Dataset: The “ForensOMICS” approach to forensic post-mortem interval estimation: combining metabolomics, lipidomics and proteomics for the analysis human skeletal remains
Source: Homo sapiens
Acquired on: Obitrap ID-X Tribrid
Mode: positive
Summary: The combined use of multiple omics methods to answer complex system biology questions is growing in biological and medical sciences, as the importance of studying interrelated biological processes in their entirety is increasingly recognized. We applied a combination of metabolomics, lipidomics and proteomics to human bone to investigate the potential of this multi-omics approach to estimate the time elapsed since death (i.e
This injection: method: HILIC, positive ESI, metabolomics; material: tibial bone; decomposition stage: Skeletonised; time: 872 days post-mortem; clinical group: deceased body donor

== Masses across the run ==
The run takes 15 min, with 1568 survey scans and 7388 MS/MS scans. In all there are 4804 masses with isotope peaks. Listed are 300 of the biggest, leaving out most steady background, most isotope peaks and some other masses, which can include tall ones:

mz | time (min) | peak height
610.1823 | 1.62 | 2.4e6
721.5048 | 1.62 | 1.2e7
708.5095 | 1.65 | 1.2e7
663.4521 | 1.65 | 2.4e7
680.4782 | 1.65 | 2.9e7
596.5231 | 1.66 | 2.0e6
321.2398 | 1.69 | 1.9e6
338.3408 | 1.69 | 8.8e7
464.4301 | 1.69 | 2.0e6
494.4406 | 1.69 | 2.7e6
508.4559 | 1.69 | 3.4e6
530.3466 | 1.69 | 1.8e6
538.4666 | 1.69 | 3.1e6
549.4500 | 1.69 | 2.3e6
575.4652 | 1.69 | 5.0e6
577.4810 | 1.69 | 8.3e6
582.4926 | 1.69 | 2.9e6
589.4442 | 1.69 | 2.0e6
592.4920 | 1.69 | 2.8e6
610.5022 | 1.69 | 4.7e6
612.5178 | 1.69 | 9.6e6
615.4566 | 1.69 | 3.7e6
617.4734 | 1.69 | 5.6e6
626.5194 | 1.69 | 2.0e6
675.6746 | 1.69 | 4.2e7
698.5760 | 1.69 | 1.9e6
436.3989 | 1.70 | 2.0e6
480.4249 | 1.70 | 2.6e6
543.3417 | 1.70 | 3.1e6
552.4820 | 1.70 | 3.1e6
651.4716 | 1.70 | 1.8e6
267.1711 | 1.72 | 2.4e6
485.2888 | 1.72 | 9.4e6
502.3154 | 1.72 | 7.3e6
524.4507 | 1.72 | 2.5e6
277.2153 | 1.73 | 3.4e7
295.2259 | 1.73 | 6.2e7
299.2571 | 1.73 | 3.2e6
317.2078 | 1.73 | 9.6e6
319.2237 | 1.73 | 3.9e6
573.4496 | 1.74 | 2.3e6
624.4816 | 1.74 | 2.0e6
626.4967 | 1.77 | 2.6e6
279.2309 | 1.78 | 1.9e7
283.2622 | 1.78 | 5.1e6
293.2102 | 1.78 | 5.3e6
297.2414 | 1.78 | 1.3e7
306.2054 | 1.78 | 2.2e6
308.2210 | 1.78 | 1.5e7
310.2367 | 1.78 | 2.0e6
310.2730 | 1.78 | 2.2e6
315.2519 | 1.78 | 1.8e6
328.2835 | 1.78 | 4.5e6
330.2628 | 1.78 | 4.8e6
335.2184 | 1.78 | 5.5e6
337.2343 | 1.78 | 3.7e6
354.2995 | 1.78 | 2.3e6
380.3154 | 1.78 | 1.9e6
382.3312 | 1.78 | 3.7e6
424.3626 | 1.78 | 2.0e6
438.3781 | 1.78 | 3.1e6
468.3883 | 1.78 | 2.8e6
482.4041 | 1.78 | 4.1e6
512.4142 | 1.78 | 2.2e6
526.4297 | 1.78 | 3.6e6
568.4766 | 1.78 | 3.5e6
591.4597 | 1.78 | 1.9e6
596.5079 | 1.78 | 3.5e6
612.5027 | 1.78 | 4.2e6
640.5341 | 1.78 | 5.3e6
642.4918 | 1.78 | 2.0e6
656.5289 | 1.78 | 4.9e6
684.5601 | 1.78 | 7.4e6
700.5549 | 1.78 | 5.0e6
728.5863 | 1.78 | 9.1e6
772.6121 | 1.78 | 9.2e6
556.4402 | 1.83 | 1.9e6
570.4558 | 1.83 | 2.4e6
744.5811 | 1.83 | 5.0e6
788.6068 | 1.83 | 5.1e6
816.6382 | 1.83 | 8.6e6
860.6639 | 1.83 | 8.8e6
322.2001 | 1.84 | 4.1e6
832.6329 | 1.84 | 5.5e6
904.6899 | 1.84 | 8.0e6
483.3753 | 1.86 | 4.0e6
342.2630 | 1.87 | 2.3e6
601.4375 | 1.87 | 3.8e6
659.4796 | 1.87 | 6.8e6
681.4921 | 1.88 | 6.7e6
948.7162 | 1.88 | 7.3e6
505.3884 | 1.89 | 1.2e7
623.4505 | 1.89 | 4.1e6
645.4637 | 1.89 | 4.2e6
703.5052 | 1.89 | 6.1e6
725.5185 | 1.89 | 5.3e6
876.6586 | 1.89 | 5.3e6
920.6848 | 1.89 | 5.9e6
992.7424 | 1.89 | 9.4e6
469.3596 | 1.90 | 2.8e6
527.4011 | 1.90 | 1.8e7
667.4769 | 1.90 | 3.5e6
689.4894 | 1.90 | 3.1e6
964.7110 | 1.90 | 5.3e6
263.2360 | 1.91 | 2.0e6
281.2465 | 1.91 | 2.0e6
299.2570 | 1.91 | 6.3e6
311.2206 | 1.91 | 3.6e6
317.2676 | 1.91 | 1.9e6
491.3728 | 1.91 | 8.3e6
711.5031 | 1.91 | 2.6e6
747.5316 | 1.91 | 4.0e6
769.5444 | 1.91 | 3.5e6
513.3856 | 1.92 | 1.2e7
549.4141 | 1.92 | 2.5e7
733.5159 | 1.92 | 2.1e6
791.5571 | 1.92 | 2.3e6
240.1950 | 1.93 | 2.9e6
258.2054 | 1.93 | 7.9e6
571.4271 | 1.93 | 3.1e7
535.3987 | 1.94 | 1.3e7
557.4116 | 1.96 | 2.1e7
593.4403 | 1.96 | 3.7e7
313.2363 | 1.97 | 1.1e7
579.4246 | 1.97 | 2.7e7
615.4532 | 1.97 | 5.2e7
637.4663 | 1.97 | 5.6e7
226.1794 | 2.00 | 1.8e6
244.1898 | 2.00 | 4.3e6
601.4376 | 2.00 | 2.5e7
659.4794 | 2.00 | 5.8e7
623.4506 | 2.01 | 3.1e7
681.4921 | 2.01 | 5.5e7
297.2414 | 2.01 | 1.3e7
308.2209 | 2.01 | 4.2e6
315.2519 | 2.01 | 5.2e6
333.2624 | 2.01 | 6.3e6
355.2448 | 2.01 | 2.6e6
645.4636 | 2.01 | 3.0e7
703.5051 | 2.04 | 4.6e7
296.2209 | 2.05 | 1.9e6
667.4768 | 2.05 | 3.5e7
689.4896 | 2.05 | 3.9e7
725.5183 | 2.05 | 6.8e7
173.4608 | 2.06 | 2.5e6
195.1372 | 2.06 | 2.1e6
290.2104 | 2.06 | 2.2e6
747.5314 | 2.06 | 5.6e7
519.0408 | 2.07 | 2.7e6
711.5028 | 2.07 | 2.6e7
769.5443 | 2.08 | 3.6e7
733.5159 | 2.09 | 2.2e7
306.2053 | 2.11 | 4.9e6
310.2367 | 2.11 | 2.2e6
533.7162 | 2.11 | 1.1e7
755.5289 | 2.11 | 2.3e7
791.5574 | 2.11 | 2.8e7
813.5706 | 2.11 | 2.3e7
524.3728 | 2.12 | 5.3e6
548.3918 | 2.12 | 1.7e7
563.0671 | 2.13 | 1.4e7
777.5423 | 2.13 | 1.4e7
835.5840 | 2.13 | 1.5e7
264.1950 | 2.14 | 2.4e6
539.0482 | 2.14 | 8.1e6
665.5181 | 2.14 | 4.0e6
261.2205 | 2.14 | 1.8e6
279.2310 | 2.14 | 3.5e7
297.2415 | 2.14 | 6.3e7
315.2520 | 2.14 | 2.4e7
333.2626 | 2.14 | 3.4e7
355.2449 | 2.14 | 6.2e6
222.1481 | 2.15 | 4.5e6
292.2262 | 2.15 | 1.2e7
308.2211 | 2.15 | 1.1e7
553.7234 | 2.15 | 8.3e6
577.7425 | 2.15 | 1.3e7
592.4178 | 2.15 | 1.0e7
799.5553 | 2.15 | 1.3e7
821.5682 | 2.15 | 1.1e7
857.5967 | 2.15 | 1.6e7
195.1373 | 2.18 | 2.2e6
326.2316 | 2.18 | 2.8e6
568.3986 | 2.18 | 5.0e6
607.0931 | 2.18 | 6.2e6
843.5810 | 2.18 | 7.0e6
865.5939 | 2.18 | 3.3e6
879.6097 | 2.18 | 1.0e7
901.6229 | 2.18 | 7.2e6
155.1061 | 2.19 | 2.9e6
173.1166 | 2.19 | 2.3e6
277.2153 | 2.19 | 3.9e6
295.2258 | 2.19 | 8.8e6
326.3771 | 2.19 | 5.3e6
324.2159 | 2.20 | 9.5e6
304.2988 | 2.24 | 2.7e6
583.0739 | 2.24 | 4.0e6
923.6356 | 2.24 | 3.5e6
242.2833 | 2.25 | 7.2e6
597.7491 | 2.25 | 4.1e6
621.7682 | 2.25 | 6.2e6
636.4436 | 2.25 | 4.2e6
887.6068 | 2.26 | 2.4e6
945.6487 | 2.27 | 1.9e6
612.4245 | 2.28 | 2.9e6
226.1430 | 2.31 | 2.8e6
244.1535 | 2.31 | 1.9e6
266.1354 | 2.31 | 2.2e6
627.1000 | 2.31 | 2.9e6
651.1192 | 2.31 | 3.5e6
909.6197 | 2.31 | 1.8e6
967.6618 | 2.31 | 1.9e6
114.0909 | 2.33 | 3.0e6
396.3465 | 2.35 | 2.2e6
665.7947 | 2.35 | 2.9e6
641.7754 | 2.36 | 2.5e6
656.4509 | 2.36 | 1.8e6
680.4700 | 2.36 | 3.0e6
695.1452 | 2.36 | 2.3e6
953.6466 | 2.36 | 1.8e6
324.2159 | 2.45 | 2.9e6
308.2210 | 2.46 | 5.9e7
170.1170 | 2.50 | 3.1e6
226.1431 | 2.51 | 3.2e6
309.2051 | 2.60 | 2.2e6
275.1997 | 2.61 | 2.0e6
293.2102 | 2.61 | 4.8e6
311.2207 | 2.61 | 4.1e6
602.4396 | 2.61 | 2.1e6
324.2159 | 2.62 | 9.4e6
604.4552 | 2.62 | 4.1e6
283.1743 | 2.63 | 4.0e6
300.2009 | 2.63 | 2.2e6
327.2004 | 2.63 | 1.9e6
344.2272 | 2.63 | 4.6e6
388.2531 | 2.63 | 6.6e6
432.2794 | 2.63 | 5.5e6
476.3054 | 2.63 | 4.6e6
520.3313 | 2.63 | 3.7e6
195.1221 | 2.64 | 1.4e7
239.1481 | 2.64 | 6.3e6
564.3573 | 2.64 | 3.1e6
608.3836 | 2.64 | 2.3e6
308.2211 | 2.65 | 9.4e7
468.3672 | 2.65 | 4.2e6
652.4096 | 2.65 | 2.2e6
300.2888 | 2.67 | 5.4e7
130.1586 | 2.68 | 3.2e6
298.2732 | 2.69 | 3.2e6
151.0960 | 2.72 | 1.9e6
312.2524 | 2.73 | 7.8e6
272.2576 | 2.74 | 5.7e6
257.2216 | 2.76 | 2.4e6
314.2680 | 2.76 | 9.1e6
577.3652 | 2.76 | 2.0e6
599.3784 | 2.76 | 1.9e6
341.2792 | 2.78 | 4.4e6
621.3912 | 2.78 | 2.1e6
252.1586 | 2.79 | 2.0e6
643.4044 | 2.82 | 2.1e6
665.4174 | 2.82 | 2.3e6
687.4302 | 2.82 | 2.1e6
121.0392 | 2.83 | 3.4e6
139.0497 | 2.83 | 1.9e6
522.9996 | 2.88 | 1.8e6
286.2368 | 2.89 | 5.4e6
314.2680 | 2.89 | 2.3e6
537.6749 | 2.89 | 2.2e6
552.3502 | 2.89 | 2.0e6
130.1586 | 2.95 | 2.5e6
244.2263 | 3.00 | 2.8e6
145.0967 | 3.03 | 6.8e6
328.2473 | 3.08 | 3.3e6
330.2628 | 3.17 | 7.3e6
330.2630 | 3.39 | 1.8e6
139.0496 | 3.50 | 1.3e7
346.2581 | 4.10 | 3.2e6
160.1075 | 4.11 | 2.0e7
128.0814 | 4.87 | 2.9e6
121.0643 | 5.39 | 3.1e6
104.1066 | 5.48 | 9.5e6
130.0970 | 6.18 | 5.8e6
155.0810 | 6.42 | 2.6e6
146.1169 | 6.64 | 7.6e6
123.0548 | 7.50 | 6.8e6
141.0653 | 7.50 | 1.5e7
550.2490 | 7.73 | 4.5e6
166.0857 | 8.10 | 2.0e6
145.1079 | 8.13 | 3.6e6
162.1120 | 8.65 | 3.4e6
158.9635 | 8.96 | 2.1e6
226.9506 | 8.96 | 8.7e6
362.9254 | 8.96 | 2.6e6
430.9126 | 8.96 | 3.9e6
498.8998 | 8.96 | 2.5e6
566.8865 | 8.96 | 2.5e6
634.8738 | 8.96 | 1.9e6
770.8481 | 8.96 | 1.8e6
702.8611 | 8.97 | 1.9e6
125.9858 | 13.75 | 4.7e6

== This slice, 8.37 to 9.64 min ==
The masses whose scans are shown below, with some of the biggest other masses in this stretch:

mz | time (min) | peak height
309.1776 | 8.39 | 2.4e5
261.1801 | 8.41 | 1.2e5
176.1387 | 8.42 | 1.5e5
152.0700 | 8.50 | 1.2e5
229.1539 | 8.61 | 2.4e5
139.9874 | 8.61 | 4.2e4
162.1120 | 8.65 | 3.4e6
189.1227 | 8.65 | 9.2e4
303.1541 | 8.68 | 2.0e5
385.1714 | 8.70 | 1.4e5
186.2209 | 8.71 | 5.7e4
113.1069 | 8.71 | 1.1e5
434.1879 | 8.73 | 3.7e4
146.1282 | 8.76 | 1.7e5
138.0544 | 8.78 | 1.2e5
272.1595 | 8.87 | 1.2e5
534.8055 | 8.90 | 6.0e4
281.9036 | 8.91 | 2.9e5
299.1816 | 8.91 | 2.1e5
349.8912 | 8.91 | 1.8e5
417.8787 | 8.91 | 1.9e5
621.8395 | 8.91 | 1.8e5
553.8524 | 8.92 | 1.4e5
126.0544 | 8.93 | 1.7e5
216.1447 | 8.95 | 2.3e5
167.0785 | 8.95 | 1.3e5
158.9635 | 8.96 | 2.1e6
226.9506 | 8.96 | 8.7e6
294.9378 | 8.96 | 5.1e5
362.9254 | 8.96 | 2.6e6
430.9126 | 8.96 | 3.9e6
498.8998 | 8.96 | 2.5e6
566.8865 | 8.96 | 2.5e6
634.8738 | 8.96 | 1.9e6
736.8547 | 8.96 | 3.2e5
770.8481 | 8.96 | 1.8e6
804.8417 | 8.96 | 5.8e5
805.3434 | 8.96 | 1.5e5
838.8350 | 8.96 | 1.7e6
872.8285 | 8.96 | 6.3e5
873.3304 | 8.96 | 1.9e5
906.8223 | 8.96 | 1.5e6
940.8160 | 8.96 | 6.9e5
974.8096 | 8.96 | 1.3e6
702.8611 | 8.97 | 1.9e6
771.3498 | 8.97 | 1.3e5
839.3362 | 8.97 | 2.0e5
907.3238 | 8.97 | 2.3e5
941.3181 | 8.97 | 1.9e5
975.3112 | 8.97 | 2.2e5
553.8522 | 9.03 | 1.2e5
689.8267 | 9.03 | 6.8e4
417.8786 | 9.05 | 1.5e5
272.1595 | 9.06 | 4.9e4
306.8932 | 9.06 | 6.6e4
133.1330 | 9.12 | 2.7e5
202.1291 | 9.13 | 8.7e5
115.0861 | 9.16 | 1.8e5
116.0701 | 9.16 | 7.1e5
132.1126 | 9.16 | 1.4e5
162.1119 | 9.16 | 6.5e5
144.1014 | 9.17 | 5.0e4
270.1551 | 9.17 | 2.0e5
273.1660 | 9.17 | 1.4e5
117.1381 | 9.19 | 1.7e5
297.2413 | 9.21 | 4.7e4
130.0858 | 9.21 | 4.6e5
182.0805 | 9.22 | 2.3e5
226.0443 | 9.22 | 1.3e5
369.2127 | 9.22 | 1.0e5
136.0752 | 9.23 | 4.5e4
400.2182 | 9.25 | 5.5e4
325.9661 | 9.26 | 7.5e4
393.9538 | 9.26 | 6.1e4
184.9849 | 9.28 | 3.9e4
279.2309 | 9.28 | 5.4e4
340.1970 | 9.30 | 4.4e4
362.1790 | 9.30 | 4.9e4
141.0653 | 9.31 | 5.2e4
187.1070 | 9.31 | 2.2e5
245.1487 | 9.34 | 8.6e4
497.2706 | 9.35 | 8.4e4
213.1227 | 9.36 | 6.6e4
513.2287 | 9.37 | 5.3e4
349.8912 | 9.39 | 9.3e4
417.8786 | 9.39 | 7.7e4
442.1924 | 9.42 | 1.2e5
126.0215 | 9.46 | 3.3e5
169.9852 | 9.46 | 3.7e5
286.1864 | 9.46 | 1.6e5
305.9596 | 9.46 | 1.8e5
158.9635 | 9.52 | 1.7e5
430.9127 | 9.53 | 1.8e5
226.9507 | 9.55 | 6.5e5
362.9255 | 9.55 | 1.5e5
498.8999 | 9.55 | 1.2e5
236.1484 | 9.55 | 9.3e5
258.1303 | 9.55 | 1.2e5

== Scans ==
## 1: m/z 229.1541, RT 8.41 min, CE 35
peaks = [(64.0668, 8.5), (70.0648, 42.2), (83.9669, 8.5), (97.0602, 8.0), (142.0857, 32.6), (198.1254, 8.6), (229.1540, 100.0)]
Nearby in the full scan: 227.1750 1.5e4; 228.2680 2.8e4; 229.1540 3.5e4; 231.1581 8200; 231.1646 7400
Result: Best ion formula, uncertain: C11H21N2O3+. Estimated probability 0.74.
Annotated peaks:
m/z 70.0648 C4H8N+
m/z 142.0857 C7H12NO2+ (loss of C4H9NO)
m/z 229.1540 precursor

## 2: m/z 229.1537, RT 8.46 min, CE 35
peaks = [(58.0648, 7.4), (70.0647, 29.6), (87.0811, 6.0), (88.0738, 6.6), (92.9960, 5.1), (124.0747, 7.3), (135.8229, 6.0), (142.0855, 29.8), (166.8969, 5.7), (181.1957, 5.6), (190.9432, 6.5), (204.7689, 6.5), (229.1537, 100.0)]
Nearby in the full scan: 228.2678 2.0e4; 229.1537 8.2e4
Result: Best ion formula, uncertain: C11H21N2O3+. Estimated probability 0.80.
Annotated peaks:
m/z 58.0648 C3H8N+
m/z 70.0647 C4H8N+
m/z 124.0747 C7H10NO+
m/z 142.0855 C7H12NO2+ (loss of C4H9NO)
m/z 229.1537 precursor

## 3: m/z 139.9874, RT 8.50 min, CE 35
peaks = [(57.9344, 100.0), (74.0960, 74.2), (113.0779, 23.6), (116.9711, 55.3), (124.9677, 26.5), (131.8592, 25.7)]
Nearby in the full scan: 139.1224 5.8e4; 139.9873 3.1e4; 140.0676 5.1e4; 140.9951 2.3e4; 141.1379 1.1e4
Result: Likely inorganic or metal-containing ion. A better scan would help confirm this. Estimated probability 0.78. The spectrum may be mixed.

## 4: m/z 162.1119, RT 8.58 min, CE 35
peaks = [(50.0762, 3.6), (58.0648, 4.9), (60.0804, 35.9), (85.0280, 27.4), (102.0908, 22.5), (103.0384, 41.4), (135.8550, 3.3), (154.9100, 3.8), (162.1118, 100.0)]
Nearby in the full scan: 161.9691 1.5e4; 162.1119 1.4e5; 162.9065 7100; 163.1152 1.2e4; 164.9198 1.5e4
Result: Composition C7H16NO3+; not identified further. Estimated probability 1.00.
Annotated peaks:
m/z 58.0648 C3H8N+
m/z 60.0804 C3H10N+
m/z 85.0280 C4H5O2+
m/z 102.0908 C5H12NO+ (loss of C2H4O2)
m/z 103.0384 C4H7O3+ (loss of C3H9N)
m/z 162.1118 precursor

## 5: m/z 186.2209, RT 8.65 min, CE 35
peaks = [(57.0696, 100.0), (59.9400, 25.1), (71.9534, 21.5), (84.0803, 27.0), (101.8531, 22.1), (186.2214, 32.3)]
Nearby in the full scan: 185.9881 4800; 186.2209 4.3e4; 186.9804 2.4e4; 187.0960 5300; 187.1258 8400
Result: Composition C12H28N+; not identified further. Estimated probability 0.98.
Annotated peaks:
m/z 57.0696 C4H9+
m/z 186.2214 precursor

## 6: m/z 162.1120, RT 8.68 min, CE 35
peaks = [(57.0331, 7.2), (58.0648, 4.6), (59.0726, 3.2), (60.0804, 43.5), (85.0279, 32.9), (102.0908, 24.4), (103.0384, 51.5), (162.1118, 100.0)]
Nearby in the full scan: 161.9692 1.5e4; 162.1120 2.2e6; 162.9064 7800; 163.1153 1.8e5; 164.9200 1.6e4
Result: Composition C7H16NO3+; not identified further. Estimated probability 1.00.
Annotated peaks:
m/z 57.0331 C3H5O+
m/z 58.0648 C3H8N+
m/z 60.0804 C3H10N+
m/z 85.0279 C4H5O2+
m/z 102.0908 C5H12NO+ (loss of C2H4O2)
m/z 103.0384 C4H7O3+ (loss of C3H9N)
m/z 162.1118 precursor

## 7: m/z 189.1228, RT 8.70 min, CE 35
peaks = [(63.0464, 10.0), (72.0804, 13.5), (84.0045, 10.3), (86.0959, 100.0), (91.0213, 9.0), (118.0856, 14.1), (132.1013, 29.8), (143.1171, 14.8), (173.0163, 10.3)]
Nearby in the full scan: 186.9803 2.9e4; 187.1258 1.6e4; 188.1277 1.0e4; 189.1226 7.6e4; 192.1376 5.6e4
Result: C8H17N2O3+; most likely C8H16N2O3 as [M+H]+. No structure assigned. Estimated probability 0.93. Class: Carboxylic acids and derivatives.
Ranked candidates for C8H16N2O3 [M+H]+:
Gly-Ile, CCC(C)C(NC(=O)CN)C(=O)O 15%
Gly-Leu, CC(C)CC(NC(=O)CN)C(=O)O 12%
not listed 73%
Annotated peaks:
m/z 72.0804 C4H10N+
m/z 86.0959 C5H12N+
m/z 118.0856 C5H12NO2+ (loss of C3H5NO)
m/z 132.1013 C6H14NO2+ (loss of C2H3NO)
m/z 143.1171 C7H15N2O+ (loss of CH2O2)

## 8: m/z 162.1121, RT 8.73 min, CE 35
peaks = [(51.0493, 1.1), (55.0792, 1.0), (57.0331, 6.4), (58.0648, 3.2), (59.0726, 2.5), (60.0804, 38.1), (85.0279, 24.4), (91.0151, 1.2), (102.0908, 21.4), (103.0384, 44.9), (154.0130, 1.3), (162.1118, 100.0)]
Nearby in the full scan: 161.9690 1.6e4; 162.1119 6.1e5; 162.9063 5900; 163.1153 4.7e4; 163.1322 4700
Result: Composition C7H16NO3+; not identified further. Estimated probability 1.00.
Annotated peaks:
m/z 57.0331 C3H5O+
m/z 58.0648 C3H8N+
m/z 60.0804 C3H10N+
m/z 85.0279 C4H5O2+
m/z 102.0908 C5H12NO+ (loss of C2H4O2)
m/z 103.0384 C4H7O3+ (loss of C3H9N)
m/z 162.1118 precursor

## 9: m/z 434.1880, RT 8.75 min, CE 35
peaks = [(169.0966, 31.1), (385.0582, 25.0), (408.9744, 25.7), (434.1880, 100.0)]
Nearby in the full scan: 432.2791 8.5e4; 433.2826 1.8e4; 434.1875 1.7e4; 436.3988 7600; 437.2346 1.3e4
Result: Best ion formula, uncertain: C25H28N3O2S+.

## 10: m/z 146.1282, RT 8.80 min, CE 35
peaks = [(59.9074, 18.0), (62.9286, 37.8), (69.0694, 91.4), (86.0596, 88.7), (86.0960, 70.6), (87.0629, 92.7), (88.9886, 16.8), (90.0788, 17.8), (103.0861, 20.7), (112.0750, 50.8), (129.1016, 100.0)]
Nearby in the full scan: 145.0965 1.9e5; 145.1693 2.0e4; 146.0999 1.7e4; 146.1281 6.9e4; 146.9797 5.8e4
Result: Best ion formula, uncertain: C6H16N3O+. Estimated probability 0.86.
Annotated peaks:
m/z 69.0694 C5H9+ (loss of CH7N3O)
m/z 86.0596 C4H8NO+ (loss of C2H8N2)
m/z 86.0960 C5H12N+ (loss of CH4N2O)
m/z 103.0861 C4H11N2O+ (loss of C2H5N)
m/z 129.1016 C6H13N2O+ (loss of NH3)

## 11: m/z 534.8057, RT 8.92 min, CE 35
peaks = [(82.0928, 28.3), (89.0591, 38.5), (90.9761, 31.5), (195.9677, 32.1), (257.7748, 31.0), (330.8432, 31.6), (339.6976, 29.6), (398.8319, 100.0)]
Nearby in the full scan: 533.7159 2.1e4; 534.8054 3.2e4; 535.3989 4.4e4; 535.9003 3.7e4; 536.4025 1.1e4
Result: Likely inorganic or metal-containing ion. Estimated probability 0.65. The spectrum may be mixed.

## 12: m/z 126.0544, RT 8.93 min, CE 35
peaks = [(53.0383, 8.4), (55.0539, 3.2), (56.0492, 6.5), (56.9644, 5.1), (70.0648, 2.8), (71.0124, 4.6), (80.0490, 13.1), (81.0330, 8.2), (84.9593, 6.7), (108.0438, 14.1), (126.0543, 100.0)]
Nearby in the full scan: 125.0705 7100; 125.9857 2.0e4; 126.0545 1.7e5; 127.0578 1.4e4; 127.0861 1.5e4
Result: Composition C6H8NO2+; not identified further. Estimated probability 1.00.
Annotated peaks:
m/z 53.0383 C4H5+ (loss of C2H3NO2)
m/z 55.0539 C4H7+ (loss of C2HNO2)
m/z 56.0492 C3H6N+ (loss of C3H2O2)
m/z 70.0648 C4H8N+ (loss of C2O2)
m/z 71.0124 C3H3O2+ (loss of C3H5N)
m/z 80.0490 C5H6N+ (loss of CH2O2)
m/z 81.0330 C5H5O+ (loss of CH3NO)
m/z 108.0438 C6H6NO+ (loss of H2O)
m/z 126.0543 precursor

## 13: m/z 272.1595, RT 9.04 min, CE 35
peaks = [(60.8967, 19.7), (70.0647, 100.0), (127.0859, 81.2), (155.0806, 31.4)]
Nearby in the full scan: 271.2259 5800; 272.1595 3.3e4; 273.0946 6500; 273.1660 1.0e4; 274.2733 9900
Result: C12H22N3O4+; most likely C12H21N3O4 as [M+H]+. No structure assigned. Estimated probability 0.99.
Ranked candidates for C12H21N3O4 [M+H]+:
Gly-Pro-Val, CC(C)C(NC(=O)C1CCCN1C(=O)CN)C(=O)O 25%
not listed 75%
Annotated peaks:
m/z 70.0647 C4H8N+
m/z 127.0859 C6H11N2O+
m/z 155.0806 C7H11N2O2+

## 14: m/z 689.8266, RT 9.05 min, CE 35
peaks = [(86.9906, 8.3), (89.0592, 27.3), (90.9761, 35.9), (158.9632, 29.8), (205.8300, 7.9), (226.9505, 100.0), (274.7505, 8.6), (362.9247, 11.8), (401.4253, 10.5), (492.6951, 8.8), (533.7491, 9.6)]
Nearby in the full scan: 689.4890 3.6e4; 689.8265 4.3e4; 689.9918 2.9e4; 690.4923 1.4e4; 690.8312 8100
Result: Likely inorganic or metal-containing ion. Estimated probability 0.80. The spectrum may be mixed.

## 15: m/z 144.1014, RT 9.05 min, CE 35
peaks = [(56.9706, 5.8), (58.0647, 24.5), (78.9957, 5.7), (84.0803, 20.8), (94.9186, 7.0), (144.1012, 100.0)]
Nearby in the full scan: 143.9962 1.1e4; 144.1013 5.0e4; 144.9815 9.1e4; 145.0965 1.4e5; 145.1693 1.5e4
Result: Composition C7H14NO2+; not identified further. Estimated probability 0.99.
Annotated peaks:
m/z 58.0647 C3H8N+ (loss of C4H6O2)
m/z 84.0803 C5H10N+ (loss of C2H4O2)
m/z 144.1012 precursor

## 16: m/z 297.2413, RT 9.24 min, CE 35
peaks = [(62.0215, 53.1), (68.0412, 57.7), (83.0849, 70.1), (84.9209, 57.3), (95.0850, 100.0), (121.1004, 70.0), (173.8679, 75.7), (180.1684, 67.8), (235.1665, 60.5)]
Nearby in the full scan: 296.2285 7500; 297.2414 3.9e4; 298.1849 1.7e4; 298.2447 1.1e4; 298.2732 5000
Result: Tentatively the lipid FA 18:2;O (C18H32O3, [M+H]+). Some main peaks are unassigned, so the spectrum may be mixed.

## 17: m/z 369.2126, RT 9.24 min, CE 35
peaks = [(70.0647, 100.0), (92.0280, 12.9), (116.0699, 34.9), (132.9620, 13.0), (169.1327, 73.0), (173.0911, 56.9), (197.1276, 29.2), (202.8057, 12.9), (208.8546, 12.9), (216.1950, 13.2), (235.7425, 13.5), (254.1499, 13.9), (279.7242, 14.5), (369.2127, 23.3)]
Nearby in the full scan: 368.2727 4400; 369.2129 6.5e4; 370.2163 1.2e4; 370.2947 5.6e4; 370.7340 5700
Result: Tentatively Pro-Val-Gly-Pro, CC(C)C(NC(=O)C1CCCN1)C(=O)NCC(=O)N1CCCC1C(=O)O or a related isomer (C17H28N4O5, [M+H]+). Estimated probability 0.68.
Annotated peaks:
m/z 70.0647 C4H8N+
m/z 116.0699 C5H10NO2+
m/z 169.1327 C9H17N2O+
m/z 173.0911 C7H13N2O3+
m/z 197.1276 C10H17N2O2+
m/z 216.1950 C12H26NO2+
m/z 254.1499 C14H22O4+•
m/z 369.2127 precursor

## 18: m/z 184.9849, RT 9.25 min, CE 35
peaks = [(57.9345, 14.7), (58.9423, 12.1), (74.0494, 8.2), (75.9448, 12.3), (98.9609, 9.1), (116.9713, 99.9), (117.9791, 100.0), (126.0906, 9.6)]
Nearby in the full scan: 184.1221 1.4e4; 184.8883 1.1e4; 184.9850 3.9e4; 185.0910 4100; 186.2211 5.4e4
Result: Likely inorganic or metal-containing ion. Estimated probability 0.80.

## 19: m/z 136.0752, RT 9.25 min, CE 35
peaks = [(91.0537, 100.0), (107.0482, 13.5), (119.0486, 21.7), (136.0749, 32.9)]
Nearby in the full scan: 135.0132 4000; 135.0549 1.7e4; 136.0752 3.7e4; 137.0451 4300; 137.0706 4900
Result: Composition C8H10NO+; not identified further. Possibly formed in the source. Estimated probability 1.00.
Annotated peaks:
m/z 91.0537 C7H7+ (loss of CH3NO)
m/z 107.0482 C7H7O+ (loss of CH3N)
m/z 119.0486 C8H7O+ (loss of NH3)
m/z 136.0749 precursor

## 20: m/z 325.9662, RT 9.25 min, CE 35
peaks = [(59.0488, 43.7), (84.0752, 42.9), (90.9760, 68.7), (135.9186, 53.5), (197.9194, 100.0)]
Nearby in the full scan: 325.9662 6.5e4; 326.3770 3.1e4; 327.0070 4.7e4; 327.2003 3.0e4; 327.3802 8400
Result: Likely inorganic or metal-containing ion. Estimated probability 0.65.

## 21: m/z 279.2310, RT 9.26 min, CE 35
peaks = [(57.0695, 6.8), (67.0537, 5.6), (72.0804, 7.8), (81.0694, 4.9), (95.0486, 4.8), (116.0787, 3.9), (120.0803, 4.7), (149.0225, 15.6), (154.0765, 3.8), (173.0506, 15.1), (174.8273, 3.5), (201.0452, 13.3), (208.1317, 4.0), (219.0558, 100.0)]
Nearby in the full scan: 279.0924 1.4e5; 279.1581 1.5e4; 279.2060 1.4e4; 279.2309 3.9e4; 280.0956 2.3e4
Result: Composition C18H31O2+; not identified further. This ion alone may not settle the call. The spectrum may be mixed.

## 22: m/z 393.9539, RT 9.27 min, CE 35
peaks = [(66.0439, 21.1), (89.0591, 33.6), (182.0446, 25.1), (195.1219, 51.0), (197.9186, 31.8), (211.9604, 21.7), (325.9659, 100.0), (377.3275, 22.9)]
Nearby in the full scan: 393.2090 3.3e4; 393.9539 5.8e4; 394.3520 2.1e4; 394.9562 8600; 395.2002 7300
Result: Best ion formula, uncertain: C8H11ClKNNaO11+. This ion alone may not settle the call. Estimated probability 0.70.
Annotated peaks:
m/z 89.0591 C4H9O2+
m/z 197.9186 CH2ClKNO6+
m/z 325.9659 C7H10ClKNO9+ (loss of CHNaO2)

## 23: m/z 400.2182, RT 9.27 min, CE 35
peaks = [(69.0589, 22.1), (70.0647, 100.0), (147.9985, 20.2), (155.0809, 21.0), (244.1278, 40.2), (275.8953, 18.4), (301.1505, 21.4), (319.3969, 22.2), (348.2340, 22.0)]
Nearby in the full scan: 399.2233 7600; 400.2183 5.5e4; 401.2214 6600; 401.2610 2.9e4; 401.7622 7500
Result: C17H30N5O6+; most likely C17H29N5O6 as [M+H]+. No structure assigned. A better scan would help confirm this. Estimated probability 0.93.
Ranked candidates for C17H29N5O6 [M+H]+:
CC(NC(=O)C1CCCN1C(=O)CNC(=O)C(N)C(C)C)C(=O)NCC(=O)O (in silico) 18%
not listed 82%
Annotated peaks:
m/z 70.0647 C4H8N+
m/z 155.0809 C7H11N2O2+
m/z 244.1278 C10H18N3O4+
m/z 301.1505 C14H23NO6+•

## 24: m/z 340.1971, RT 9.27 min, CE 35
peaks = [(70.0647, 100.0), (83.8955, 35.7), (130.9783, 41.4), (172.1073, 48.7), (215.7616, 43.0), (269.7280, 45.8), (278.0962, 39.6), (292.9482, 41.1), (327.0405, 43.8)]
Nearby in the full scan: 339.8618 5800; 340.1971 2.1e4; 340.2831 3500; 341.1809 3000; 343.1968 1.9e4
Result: Composition C15H26N5O4+; not identified further. A better scan would help confirm this. Some main peaks are unassigned, so the spectrum may be mixed.

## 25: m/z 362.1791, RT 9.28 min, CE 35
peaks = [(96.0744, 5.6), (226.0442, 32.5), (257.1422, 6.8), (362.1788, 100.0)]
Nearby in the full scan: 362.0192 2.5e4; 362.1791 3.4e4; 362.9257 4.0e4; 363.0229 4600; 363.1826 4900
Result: Best ion formula, uncertain: C15H25N5NaO4+. A better scan would help confirm this.

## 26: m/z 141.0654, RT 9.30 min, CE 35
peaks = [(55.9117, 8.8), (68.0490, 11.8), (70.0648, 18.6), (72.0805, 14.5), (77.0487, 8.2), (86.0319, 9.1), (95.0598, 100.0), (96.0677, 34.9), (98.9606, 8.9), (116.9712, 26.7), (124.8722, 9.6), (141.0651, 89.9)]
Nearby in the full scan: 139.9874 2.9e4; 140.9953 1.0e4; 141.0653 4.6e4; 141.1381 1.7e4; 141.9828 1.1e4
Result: C6H9N2O2+; most likely C6H8N2O2 as [M+H]+. No structure assigned. Estimated probability 0.80.
Ranked candidates for C6H8N2O2 [M+H]+:
Methylimidazoleacetic acid, Cn1cnc(CC(=O)O)c1 12%
not listed 88%
Annotated peaks:
m/z 68.0490 C4H6N+ (loss of C2H3NO2)
m/z 70.0648 C4H8N+ (loss of C2HNO2)
m/z 95.0598 C5H7N2+ (loss of CH2O2)
m/z 141.0651 precursor

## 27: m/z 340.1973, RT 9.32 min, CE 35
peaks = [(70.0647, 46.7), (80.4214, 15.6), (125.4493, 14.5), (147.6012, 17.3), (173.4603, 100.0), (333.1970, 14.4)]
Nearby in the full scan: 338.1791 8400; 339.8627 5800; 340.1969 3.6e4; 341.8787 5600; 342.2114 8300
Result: Composition C15H26N5O4+; not identified further. A better scan would help confirm this. Some main peaks are unassigned, so the spectrum may be mixed.

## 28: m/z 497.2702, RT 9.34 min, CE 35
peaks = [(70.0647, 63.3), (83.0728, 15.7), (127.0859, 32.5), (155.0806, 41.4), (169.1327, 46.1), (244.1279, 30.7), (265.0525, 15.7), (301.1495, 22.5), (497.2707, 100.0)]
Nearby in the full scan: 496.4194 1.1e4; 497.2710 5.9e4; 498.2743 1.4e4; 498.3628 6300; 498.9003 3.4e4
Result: C22H37N6O7+; most likely C22H36N6O7 as [M+H]+. No structure assigned. Estimated probability 0.77.
Annotated peaks:
m/z 70.0647 C4H8N+
m/z 127.0859 C6H11N2O+
m/z 155.0806 C7H11N2O2+
m/z 169.1327 C9H17N2O+
m/z 244.1279 C10H18N3O4+
m/z 301.1495 C12H21N4O5+
m/z 497.2707 precursor

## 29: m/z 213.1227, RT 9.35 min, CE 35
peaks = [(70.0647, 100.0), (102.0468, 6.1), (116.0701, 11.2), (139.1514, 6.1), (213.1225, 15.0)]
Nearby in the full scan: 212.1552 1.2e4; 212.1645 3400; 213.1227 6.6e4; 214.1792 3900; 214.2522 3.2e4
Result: C10H17N2O3+; most likely C10H16N2O3 as [M+H]+. No structure assigned. Estimated probability 0.86.
Ranked candidates for C10H16N2O3 [M+H]+:
Pro-Pro, O=C(O)C1CCCN1C(=O)C1CCCN1 37%
not listed 63%
Annotated peaks:
m/z 70.0647 C4H8N+
m/z 116.0701 C5H10NO2+ (loss of C5H7NO)
m/z 213.1225 precursor

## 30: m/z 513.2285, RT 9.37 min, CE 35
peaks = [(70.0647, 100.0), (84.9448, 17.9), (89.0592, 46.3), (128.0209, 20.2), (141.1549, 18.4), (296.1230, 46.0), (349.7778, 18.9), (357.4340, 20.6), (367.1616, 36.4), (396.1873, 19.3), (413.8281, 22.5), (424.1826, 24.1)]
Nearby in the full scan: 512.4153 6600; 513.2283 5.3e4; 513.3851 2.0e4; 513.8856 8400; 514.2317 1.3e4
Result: No formula scored well. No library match.

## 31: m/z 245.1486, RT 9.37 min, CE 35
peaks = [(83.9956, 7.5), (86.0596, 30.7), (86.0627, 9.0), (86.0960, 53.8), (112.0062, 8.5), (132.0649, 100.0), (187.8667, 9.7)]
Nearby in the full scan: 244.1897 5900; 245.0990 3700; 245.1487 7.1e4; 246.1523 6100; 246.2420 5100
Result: Tentatively CC(C)CC(N)C(=O)N1CC(O)CC1C(=O)O or a related isomer (C11H20N2O4, [M+H]+). Estimated probability 0.69. Class: Carboxylic acids and derivatives.
Annotated peaks:
m/z 86.0596 C4H8NO+
m/z 86.0960 C5H12N+
m/z 132.0649 C5H10NO3+

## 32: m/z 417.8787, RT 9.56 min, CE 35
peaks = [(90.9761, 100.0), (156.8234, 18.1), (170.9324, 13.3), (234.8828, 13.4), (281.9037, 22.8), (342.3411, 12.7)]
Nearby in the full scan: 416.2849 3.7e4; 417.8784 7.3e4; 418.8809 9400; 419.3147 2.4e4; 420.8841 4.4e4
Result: Likely inorganic or metal-containing ion. Estimated probability 0.65.

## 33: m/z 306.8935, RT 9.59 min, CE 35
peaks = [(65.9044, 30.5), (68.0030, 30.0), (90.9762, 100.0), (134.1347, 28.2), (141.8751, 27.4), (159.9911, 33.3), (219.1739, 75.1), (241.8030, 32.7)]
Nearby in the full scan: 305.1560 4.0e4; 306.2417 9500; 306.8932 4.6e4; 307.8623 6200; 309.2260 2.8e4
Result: Likely inorganic or metal-containing ion. A better scan would help confirm this. Estimated probability 0.78.

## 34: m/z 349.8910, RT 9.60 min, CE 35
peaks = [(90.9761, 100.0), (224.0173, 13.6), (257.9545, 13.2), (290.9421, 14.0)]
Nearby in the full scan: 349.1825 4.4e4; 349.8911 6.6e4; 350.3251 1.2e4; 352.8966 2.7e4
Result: Likely inorganic or metal-containing ion. Estimated probability 0.65.

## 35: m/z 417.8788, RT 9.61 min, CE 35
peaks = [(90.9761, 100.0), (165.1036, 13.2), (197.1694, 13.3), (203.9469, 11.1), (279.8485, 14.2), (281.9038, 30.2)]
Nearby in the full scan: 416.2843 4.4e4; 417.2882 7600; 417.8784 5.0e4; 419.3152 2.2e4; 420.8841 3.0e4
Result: Likely inorganic or metal-containing ion. Estimated probability 0.65.

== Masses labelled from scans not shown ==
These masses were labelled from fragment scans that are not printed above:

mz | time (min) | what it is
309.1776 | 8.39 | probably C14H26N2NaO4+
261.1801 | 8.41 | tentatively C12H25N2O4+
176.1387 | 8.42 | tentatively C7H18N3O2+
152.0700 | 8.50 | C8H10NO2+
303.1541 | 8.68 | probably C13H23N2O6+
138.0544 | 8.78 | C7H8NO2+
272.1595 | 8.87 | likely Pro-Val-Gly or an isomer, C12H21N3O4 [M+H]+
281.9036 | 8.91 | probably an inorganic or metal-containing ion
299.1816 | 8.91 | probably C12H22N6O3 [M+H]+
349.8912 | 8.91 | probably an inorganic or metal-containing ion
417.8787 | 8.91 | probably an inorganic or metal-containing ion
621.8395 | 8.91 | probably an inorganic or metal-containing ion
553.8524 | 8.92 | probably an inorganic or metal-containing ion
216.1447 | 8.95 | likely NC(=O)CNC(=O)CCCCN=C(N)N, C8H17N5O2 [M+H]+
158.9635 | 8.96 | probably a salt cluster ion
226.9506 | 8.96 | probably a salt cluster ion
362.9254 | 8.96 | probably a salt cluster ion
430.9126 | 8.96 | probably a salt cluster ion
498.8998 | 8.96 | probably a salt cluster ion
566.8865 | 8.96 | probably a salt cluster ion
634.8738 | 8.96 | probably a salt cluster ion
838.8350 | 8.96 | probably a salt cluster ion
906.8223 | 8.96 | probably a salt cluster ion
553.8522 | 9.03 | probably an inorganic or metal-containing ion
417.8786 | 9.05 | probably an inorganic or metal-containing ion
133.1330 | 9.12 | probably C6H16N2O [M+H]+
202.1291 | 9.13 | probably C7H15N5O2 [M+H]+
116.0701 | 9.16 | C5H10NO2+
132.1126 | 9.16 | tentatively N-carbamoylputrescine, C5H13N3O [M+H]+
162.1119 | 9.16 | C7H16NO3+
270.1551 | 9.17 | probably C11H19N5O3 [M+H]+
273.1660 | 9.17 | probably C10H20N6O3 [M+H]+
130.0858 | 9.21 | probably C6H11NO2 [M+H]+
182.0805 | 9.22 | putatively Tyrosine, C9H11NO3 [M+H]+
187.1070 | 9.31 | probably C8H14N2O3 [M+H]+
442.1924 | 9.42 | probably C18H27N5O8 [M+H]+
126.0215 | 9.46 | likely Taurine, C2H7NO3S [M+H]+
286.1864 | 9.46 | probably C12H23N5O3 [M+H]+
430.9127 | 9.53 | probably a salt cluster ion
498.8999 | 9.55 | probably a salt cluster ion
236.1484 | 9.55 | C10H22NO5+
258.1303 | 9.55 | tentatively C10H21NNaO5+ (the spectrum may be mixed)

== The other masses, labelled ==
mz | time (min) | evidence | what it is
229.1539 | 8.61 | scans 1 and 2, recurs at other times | tentatively C11H21N2O3+ (perhaps background, or a peak's tail)
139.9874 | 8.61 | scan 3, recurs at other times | probably an inorganic or metal-containing ion (perhaps background, or a peak's tail)
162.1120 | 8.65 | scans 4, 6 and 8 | C7H16NO3+
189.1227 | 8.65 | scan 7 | probably C8H16N2O3 [M+H]+
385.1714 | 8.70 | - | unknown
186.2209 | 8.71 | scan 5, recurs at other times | C12H28N+ (perhaps background, or a peak's tail)
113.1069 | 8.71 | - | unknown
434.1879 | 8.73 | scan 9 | tentatively C25H28N3O2S+
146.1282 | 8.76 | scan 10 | tentatively C6H16N3O+
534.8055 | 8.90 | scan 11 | probably an inorganic or metal-containing ion
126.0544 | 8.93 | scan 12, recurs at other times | C6H8NO2+ (perhaps background, or a peak's tail)
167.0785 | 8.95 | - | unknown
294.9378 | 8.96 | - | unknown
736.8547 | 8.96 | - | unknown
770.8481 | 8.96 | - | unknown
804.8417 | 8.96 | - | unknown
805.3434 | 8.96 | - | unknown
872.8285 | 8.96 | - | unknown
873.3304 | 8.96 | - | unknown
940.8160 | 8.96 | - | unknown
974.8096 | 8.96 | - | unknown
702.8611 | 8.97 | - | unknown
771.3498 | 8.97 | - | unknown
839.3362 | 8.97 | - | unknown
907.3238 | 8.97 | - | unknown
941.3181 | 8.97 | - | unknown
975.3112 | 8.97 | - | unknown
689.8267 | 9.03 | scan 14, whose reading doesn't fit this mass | unknown
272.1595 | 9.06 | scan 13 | probably C12H21N3O4 [M+H]+
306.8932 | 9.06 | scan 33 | probably an inorganic or metal-containing ion
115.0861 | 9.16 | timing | probably [M+H-NH3]+ of the molecule that gives 132.1126 (tentatively N-carbamoylputrescine)
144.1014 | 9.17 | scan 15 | C7H14NO2+
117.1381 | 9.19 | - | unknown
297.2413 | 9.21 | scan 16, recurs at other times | tentatively FA 18:2;O, C18H32O3 [M+H]+ (the spectrum may be mixed) (perhaps background, or a peak's tail)
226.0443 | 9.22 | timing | probably [M+2Na-H]+ of the molecule that gives 182.0805 (putatively Tyrosine)
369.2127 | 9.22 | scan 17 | tentatively Pro-Val-Gly-Pro or an isomer, C17H28N4O5 [M+H]+
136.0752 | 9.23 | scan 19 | C8H10NO+
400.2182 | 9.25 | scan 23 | probably C17H29N5O6 [M+H]+
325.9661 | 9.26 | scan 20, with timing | probably an in-source fragment of the molecule that gives 393.9538 (tentatively C8H11ClKNNaO11+)
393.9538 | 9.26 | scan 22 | tentatively C8H11ClKNNaO11+
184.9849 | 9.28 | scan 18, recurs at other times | probably an inorganic or metal-containing ion (perhaps background, or a peak's tail)
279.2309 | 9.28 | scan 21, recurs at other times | probably C18H31O2+ (the spectrum may be mixed) (perhaps background, or a peak's tail)
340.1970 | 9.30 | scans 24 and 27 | probably C15H26N5O4+ (the spectrum may be mixed)
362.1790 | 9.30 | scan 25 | tentatively C15H25N5NaO4+
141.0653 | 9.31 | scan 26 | probably C6H8N2O2 [M+H]+
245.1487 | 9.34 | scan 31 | tentatively CC(C)CC(N)C(=O)N1CC(O)CC1C(=O)O or an isomer, C11H20N2O4 [M+H]+
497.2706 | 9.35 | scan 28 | probably C22H36N6O7 [M+H]+
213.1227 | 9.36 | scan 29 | probably C10H16N2O3 [M+H]+
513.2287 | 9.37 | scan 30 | unknown
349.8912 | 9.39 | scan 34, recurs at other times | probably an inorganic or metal-containing ion (perhaps background, or a peak's tail)
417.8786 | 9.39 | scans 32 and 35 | probably an inorganic or metal-containing ion
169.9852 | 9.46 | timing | probably [M+2Na-H]+ of the molecule that gives 126.0215 (likely Taurine)
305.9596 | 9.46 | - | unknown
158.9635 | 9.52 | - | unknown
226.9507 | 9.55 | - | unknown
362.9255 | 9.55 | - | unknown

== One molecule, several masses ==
- At 9.16 min, 2 masses probably come from one molecule, tentatively N-carbamoylputrescine (C5H13N3O): 132.1126 [M+H]+ and 115.0861 [M+H-NH3]+.
- At 9.22 min, 2 masses probably come from one molecule, putatively Tyrosine (C9H11NO3): 182.0805 [M+H]+ and 226.0443 [M+2Na-H]+.
- At 9.46 min, 2 masses probably come from one molecule, likely Taurine (C2H7NO3S): 126.0215 [M+H]+ and 169.9852 [M+2Na-H]+.